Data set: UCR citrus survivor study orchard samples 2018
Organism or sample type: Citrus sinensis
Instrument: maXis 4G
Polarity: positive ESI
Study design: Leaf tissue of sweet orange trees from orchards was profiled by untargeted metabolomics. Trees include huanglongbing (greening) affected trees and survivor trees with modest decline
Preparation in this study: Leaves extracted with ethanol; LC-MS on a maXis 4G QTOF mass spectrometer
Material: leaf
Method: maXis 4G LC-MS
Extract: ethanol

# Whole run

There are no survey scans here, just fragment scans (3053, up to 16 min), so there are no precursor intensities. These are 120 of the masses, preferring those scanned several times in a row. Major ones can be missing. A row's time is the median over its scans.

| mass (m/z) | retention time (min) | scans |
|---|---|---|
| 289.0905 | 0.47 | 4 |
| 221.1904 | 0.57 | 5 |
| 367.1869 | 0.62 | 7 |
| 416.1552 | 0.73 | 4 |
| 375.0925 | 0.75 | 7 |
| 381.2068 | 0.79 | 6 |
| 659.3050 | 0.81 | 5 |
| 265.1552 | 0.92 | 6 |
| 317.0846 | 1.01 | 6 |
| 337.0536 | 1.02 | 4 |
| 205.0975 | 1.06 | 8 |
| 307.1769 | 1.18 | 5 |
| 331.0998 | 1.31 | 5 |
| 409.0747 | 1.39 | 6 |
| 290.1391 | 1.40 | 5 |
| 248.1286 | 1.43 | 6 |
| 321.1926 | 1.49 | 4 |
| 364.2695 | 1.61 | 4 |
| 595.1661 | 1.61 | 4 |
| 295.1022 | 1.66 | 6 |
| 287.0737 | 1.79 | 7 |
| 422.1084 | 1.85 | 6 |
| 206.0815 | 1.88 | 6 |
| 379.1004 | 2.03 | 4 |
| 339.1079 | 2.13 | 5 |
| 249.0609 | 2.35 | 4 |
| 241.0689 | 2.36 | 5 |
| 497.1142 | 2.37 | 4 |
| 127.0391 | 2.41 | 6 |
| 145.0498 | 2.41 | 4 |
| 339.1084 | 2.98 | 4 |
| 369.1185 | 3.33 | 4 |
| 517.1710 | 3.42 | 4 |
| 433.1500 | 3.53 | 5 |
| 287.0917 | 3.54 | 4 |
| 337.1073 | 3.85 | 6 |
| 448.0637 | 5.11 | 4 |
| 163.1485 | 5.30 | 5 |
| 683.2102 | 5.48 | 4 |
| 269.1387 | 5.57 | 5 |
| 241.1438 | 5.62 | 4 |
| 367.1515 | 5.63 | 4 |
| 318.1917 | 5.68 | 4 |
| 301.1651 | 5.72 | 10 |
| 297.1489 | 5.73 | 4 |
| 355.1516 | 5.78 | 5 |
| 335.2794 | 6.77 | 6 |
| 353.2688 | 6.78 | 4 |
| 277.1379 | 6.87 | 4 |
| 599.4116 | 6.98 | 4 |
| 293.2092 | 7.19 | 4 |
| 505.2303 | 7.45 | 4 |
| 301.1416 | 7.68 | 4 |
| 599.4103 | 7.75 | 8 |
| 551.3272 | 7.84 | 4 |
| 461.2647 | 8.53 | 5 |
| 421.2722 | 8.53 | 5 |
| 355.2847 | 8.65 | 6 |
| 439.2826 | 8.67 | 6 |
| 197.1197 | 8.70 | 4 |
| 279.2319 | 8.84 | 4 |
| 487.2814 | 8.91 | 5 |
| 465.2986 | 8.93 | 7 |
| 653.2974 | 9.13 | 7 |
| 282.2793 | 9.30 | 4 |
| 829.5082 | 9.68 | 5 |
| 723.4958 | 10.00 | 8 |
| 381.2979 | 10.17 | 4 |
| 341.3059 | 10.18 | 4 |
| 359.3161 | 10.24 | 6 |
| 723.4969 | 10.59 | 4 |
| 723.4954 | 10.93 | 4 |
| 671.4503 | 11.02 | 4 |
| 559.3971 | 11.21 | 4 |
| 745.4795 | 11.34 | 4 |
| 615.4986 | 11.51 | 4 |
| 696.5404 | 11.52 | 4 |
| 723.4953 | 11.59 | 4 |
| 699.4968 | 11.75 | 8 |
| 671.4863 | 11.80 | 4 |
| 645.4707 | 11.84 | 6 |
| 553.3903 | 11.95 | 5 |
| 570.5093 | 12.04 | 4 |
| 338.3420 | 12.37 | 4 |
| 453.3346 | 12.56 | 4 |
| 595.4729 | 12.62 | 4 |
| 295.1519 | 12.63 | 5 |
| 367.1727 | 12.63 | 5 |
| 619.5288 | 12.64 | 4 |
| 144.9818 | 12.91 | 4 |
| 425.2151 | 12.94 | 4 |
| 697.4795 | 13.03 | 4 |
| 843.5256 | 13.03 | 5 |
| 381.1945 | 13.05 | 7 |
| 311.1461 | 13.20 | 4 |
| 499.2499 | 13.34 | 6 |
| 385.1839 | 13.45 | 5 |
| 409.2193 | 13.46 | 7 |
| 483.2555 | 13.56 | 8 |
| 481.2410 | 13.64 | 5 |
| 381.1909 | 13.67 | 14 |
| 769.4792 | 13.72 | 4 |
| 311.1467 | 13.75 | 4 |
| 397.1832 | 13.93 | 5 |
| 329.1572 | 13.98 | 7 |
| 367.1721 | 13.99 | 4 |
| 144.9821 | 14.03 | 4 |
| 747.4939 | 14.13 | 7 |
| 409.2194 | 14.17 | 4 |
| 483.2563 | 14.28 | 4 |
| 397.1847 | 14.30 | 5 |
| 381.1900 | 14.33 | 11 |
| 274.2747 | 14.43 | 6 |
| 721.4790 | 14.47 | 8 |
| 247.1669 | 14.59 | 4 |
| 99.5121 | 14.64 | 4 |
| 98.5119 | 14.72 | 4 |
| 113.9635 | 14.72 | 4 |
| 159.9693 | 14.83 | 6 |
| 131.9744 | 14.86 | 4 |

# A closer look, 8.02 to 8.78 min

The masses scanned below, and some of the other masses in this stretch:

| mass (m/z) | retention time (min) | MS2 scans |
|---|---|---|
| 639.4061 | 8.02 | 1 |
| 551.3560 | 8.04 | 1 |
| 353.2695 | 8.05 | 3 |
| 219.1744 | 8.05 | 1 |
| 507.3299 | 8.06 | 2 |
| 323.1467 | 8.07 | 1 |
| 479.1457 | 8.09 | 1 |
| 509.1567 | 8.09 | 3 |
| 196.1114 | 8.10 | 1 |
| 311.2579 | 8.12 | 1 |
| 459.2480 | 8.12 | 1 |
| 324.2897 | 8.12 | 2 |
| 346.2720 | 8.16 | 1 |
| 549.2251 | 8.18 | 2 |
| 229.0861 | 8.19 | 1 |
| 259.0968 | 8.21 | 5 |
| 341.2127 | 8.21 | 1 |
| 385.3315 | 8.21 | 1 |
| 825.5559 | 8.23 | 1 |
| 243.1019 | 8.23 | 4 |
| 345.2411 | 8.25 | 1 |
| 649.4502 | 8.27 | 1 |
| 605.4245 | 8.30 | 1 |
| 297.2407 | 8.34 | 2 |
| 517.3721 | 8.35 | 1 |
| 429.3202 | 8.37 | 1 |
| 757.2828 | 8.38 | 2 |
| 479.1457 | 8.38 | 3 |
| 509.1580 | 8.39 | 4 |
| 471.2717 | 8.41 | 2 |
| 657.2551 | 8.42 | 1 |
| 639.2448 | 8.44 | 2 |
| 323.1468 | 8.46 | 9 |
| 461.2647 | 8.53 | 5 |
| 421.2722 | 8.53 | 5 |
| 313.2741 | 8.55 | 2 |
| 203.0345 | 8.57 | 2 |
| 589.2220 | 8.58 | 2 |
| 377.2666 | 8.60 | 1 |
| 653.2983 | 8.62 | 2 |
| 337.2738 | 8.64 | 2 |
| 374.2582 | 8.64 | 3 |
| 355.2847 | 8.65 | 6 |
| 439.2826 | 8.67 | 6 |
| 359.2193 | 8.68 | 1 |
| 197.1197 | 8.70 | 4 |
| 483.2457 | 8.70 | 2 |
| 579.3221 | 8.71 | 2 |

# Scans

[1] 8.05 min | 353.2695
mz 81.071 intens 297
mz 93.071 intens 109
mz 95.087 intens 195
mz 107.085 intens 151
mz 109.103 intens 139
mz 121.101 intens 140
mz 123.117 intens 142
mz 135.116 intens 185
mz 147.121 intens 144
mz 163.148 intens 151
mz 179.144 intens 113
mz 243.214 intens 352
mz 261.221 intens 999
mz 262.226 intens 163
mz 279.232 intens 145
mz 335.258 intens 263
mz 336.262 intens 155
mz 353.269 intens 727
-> Tentatively the lipid MG 18:3 (C21H36O4, [M+H]+). Estimated probability 0.57.
Peak formulas, by exact mass: 81.071 = C6H9+ | 107.085 = C8H11+ | 121.101 = C9H13+ | 123.117 = C9H15+ | 135.116 = C10H15+ | 163.148 = C12H19+ | 179.144 = C12H19O+ | 261.221 = C18H29O+ loss of C3H8O3 | 279.232 = C18H31O2+ loss of C3H6O2 | 335.258 = C21H35O3+ loss of H2O | 353.269 = precursor

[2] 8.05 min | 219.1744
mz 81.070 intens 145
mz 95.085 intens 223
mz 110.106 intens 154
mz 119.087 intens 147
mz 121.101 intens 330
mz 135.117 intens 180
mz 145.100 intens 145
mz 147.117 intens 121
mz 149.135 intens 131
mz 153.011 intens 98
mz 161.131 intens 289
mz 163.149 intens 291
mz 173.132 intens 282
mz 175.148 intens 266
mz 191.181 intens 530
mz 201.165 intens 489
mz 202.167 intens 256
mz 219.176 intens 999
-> Losses from the precursor: C2H6O to 173.132. Fragments with one fitting formula: 173.132 C13H17+, 147.117 C11H15+, 121.101 C9H13+, 95.085 C7H11+, 81.070 C6H9+. No confident formula. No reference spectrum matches.

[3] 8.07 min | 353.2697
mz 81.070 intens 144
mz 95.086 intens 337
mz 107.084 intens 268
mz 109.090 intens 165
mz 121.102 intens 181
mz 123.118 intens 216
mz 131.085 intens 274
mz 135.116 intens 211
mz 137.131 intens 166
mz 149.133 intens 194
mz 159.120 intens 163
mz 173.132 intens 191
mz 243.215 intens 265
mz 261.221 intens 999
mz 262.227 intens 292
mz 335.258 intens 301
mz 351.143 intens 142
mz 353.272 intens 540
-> Losses from the precursor: H2O to 335.258. Fragments with one fitting formula: 135.116 C10H15+, 131.085 C10H11+, 121.102 C9H13+, 81.070 C6H9+. No confident formula. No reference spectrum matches.

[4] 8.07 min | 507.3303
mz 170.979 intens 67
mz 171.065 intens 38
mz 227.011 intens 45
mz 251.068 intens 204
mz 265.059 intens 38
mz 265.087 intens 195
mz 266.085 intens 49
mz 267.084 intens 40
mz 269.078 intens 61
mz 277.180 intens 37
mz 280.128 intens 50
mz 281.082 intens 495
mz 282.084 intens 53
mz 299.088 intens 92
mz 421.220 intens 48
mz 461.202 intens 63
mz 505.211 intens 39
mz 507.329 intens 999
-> Best ion formula, uncertain: C27H48NaO7+. This ion alone may not settle the call.

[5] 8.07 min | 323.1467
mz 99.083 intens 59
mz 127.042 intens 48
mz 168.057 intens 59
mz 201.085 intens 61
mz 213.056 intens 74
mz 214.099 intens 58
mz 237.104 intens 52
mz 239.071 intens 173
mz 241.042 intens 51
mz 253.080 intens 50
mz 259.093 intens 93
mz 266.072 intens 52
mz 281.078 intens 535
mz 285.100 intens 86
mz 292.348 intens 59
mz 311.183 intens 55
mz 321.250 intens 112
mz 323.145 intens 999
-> No confident formula. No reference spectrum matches.

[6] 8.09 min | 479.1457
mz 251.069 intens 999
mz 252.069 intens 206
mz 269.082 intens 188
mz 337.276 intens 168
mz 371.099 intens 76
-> Best ion formula, uncertain: C28H24NaO6+. A better scan would help confirm this. Estimated probability 0.65.
Peak formulas, by exact mass: 251.069 = C16H11O3+

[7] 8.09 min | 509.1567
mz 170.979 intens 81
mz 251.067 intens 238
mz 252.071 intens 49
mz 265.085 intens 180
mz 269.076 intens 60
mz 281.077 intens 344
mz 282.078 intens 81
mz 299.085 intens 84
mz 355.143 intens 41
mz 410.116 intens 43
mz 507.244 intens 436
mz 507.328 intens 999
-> The ion is C29H26NaO7+. A better scan would help confirm this. Some main peaks are unassigned, so the spectrum may be mixed.

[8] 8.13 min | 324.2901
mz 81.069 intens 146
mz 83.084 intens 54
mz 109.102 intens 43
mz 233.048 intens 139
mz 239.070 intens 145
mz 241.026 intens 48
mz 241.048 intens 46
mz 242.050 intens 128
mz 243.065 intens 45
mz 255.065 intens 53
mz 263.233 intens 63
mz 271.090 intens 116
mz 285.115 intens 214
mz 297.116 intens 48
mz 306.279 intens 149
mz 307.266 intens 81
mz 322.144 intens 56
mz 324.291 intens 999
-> The ion is C20H38NO2+.

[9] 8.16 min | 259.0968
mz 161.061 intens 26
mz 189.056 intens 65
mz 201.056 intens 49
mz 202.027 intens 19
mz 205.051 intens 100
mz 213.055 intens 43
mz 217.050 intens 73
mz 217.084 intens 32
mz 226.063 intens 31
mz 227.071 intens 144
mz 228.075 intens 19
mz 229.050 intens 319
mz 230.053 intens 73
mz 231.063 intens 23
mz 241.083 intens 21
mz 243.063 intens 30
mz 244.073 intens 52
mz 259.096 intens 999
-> Losses from the precursor: CH4O to 227.071, C3H6 to 217.050, C2H6O to 213.055. No confident formula. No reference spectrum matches.

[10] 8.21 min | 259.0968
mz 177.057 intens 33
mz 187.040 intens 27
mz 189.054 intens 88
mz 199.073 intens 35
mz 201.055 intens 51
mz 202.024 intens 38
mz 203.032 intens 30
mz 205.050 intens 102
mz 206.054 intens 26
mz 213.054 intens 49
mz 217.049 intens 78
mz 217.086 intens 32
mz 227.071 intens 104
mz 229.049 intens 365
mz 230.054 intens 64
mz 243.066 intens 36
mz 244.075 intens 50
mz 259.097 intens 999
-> Likely formula C15H14O4 ([M+H]+, ion C15H15O4+). Estimated probability 0.89. Class: Coumarins and derivatives.
Ranked candidates for C15H14O4 [M+H]+: Xanthoxyletin, COc1c2c(cc3oc(=O)ccc13)OC(C)(C)C=C2: 24% | 5-Methoxyseselin, COc1cc2c(c3oc(=O)ccc13)C=CC(C)(C)O2: 7% | none of these: 69%
Peak formulas, by exact mass: 189.054 = C11H9O3+ loss of C4H6O | 201.055 = C12H9O3+ loss of C3H6O | 205.050 = C11H9O4+ loss of C4H6 | 213.054 = C13H9O3+ loss of C2H6O | 217.049 = C12H9O4+ loss of C3H6 | 217.086 = C13H13O3+ loss of C2H2O | 227.071 = C14H11O3+ loss of CH4O | 229.049 = C13H9O4+ loss of C2H6 | 259.097 = precursor

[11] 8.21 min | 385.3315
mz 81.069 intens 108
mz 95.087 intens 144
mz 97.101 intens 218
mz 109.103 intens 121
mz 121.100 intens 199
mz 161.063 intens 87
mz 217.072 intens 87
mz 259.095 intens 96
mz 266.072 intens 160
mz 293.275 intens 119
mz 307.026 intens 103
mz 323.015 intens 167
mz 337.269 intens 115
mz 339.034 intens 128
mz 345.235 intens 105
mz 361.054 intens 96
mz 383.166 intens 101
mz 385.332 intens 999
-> Best ion formula, uncertain: C23H45O4+.

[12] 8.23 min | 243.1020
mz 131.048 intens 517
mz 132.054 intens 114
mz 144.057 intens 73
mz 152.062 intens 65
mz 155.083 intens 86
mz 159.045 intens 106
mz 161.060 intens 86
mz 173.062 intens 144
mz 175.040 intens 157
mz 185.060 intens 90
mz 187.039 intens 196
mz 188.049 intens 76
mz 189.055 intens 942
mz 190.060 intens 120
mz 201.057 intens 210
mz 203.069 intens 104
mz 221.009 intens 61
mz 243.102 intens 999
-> The ion is C15H15O3+. A better scan would help confirm this. Estimated probability 0.96.
Peak formulas, by exact mass: 131.048 = C9H7O+ | 159.045 = C10H7O2+ loss of C5H8O | 161.060 = C10H9O2+ loss of C5H6O | 185.060 = C12H9O2+ loss of C3H6O | 187.039 = C11H7O3+ loss of C4H8 | 189.055 = C11H9O3+ loss of C4H6 | 203.069 = C12H11O3+ loss of C3H4 | 243.102 = precursor

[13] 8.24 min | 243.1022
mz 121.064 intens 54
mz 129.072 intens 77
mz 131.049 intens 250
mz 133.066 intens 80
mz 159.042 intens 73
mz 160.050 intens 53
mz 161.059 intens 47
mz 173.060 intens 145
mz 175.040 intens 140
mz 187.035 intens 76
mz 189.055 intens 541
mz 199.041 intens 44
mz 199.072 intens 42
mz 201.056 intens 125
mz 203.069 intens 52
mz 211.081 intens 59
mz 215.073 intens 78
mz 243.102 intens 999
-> The ion is C15H15O3+. A better scan would help confirm this. Estimated probability 0.96.
Peak formulas, by exact mass: 121.064 = C8H9O+ | 131.049 = C9H7O+ | 161.059 = C10H9O2+ loss of C5H6O | 173.060 = C11H9O2+ loss of C4H6O | 189.055 = C11H9O3+ loss of C4H6 | 203.069 = C12H11O3+ loss of C3H4 | 243.102 = precursor

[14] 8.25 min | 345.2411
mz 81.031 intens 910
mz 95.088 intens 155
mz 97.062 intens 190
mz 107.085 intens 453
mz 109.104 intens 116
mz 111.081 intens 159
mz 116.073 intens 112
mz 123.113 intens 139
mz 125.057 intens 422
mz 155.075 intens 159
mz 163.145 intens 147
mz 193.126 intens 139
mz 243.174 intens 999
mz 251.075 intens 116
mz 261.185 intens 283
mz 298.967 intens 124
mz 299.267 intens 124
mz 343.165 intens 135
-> Best ion formula, uncertain: C20H34NaO3+. A better scan would help confirm this. Estimated probability 0.79.
Peak formulas, by exact mass: 81.031 = C3H6NaO+ | 97.062 = C4H10NaO+ | 107.085 = C8H11+ | 111.081 = C7H11O+ | 125.057 = C5H10NaO2+ | 243.174 = C17H23O+ | 261.185 = C17H25O2+

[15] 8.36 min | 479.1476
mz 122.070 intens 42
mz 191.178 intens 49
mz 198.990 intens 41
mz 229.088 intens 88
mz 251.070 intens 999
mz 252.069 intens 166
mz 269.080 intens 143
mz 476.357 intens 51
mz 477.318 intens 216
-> Best ion formula, uncertain: C28H24NaO6+. A better scan would help confirm this. Estimated probability 0.77.
Peak formulas, by exact mass: 251.070 = C16H11O3+ | 269.080 = C16H13O4+

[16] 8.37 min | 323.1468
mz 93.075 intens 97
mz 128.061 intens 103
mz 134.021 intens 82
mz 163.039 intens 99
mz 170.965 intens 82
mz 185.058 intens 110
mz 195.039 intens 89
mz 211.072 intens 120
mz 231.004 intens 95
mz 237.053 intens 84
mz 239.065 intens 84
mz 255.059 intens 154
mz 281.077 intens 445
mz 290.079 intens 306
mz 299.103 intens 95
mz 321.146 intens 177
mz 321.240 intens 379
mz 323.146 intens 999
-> No confident formula. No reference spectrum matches.

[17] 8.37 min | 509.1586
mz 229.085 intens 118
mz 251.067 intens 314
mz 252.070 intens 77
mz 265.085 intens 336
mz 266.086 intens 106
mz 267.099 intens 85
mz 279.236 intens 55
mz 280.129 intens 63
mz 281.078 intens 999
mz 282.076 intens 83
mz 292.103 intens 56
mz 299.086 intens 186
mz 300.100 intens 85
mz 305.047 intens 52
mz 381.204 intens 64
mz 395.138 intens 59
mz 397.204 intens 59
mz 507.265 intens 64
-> Best ion formula, uncertain: C26H30KO8+. A better scan would help confirm this. Estimated probability 0.79.
Peak formulas, by exact mass: 229.085 = C14H13O3+ | 251.067 = C11H16KO4+ | 267.099 = C12H20KO4+ | 281.078 = C12H18KO5+

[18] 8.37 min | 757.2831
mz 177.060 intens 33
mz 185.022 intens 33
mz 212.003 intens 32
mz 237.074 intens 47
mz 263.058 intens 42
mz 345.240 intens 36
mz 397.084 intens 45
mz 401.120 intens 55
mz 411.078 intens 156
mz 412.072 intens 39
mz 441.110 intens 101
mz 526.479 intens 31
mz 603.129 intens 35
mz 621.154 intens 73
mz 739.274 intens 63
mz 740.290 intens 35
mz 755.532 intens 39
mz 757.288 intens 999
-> Losses from the precursor: H2O to 739.274. No confident formula. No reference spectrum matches.

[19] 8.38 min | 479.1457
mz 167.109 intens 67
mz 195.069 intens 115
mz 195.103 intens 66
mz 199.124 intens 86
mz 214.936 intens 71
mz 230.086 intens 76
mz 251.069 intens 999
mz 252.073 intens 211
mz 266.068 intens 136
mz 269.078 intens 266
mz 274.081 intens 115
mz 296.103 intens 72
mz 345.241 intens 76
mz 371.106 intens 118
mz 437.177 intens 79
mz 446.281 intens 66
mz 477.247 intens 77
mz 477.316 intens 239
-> Best ion formula, uncertain: C28H24NaO6+. A better scan would help confirm this.

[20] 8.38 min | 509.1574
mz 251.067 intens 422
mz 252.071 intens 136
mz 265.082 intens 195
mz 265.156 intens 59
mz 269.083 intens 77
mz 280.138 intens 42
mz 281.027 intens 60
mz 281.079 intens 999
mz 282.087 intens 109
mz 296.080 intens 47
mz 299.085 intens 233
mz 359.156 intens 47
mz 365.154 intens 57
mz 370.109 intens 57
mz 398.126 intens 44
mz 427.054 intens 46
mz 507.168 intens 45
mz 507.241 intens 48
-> Best ion formula, uncertain: C26H30KO8+. A better scan would help confirm this. Estimated probability 0.79.
Peak formulas, by exact mass: 282.087 = C17H14O4+•

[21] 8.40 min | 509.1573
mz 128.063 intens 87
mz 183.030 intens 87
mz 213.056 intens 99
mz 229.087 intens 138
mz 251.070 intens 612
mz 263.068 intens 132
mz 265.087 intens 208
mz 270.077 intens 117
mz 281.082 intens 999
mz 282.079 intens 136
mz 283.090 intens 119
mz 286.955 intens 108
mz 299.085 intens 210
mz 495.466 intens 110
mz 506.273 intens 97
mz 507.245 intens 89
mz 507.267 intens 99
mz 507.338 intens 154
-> Best ion formula, uncertain: C26H30KO8+. Estimated probability 0.80.
Peak formulas, by exact mass: 251.070 = C16H11O3+ | 263.068 = C12H16KO4+ | 265.087 = C17H13O3+ | 281.082 = C17H13O4+ | 282.079 = C19H15K+•

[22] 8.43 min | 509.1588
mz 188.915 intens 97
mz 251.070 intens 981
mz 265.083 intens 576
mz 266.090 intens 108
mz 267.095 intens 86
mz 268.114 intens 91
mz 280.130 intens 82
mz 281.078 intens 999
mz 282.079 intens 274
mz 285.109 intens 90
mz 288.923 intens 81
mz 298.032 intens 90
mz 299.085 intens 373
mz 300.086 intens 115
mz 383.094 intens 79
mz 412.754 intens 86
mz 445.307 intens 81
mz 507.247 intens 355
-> Best ion formula, uncertain: C26H30KO8+. A better scan would help confirm this. Estimated probability 0.79.
Peak formulas, by exact mass: 251.070 = C16H11O3+ | 265.083 = C12H18KO4+ | 281.078 = C12H18KO5+ | 285.109 = C12H22KO5+

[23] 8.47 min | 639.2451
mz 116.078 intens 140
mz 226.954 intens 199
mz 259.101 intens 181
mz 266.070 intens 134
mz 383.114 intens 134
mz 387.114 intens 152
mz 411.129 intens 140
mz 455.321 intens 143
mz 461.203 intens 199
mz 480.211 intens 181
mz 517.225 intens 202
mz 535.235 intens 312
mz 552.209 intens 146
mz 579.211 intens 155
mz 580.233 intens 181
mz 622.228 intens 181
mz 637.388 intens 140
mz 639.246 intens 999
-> The ion is C35H35N4O8+. A better scan would help confirm this.

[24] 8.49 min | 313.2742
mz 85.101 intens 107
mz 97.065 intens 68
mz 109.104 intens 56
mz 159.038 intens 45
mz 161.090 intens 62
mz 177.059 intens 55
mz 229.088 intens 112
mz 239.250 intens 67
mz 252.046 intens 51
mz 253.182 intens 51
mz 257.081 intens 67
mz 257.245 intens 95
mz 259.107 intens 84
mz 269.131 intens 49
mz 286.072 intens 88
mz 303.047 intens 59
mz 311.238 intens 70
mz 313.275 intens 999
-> Best ion formula, uncertain: C19H37O3+.

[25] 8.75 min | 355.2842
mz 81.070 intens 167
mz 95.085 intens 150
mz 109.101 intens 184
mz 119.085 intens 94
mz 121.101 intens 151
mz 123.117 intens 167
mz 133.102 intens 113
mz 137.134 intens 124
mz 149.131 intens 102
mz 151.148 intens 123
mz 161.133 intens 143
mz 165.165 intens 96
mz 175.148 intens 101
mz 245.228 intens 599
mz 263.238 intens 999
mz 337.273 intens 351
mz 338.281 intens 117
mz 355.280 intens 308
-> [M+H]+ of MG 18:2, C21H38O4; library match, given at the level the spectrum supports. (monoacylglycerol).
Peak formulas, by exact mass: 81.070 = C6H9+ | 95.085 = C7H11+ | 109.101 = C8H13+ | 119.085 = C9H11+ | 121.101 = C9H13+ | 123.117 = C9H15+ | 151.148 = C11H19+ | 161.133 = C12H17+ | 175.148 = C13H19+ | 263.238 = C18H31O+ loss of C3H8O3 | 337.273 = C21H37O3+ loss of H2O | 355.280 = precursor

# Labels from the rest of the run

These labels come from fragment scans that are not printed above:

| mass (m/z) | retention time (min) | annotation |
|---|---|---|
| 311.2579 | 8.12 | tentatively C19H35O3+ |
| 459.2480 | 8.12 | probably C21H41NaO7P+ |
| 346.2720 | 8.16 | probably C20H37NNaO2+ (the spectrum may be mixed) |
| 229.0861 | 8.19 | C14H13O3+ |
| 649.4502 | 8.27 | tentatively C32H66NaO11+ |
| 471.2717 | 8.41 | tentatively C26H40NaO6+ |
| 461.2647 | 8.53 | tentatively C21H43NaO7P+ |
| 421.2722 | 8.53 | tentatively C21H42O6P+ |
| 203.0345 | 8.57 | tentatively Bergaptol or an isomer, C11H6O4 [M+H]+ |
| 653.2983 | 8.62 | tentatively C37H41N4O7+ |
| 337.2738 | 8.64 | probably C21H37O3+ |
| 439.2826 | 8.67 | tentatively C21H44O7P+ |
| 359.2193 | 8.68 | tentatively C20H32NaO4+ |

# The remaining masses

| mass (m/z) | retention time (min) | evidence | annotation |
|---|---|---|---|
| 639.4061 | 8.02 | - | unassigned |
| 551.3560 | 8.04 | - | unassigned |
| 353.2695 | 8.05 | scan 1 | tentatively MG 18:3, C21H36O4 [M+H]+ |
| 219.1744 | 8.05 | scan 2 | unassigned |
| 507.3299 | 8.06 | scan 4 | tentatively C27H48NaO7+ |
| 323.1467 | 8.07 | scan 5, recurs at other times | unassigned (perhaps background, or a peak's tail) |
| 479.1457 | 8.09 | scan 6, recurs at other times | tentatively C28H24NaO6+ (perhaps background, or a peak's tail) |
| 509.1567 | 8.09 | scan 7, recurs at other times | probably C29H26NaO7+ (the spectrum may be mixed) (perhaps background, or a peak's tail) |
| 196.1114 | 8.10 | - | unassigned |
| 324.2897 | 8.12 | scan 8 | probably C20H38NO2+ |
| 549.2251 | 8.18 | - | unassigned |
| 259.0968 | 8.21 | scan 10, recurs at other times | probably C15H14O4 [M+H]+ (perhaps background, or a peak's tail) |
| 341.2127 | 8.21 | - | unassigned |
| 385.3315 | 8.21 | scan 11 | tentatively C23H45O4+ |
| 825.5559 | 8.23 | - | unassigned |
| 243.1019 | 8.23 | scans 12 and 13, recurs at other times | probably C15H15O3+ (perhaps background, or a peak's tail) |
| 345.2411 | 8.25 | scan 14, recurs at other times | tentatively C20H34NaO3+ (perhaps background, or a peak's tail) |
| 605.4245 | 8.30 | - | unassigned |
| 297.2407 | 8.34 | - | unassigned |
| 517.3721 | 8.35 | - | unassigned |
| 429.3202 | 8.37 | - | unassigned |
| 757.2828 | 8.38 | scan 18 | unassigned |
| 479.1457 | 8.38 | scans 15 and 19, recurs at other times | tentatively C28H24NaO6+ (perhaps background, or a peak's tail) |
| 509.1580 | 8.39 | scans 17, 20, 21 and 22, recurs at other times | tentatively C26H30KO8+ (perhaps background, or a peak's tail) |
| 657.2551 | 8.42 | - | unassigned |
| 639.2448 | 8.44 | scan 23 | probably C35H35N4O8+ |
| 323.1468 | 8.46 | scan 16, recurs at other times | unassigned (perhaps background, or a peak's tail) |
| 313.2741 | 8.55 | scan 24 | tentatively C19H37O3+ |
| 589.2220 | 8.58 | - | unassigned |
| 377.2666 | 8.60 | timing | probably [M+Na]+ of the molecule that gives 355.2847 (putatively MG 18:2) |
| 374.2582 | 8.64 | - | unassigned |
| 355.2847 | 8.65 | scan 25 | putatively MG 18:2, C21H38O4 [M+H]+ |
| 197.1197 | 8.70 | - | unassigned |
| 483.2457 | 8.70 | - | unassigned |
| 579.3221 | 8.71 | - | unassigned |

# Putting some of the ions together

- At 8.65 min, 2 masses probably come from one molecule, putatively MG 18:2 (C21H38O4): 355.2847 [M+H]+ and 377.2666 [M+Na]+.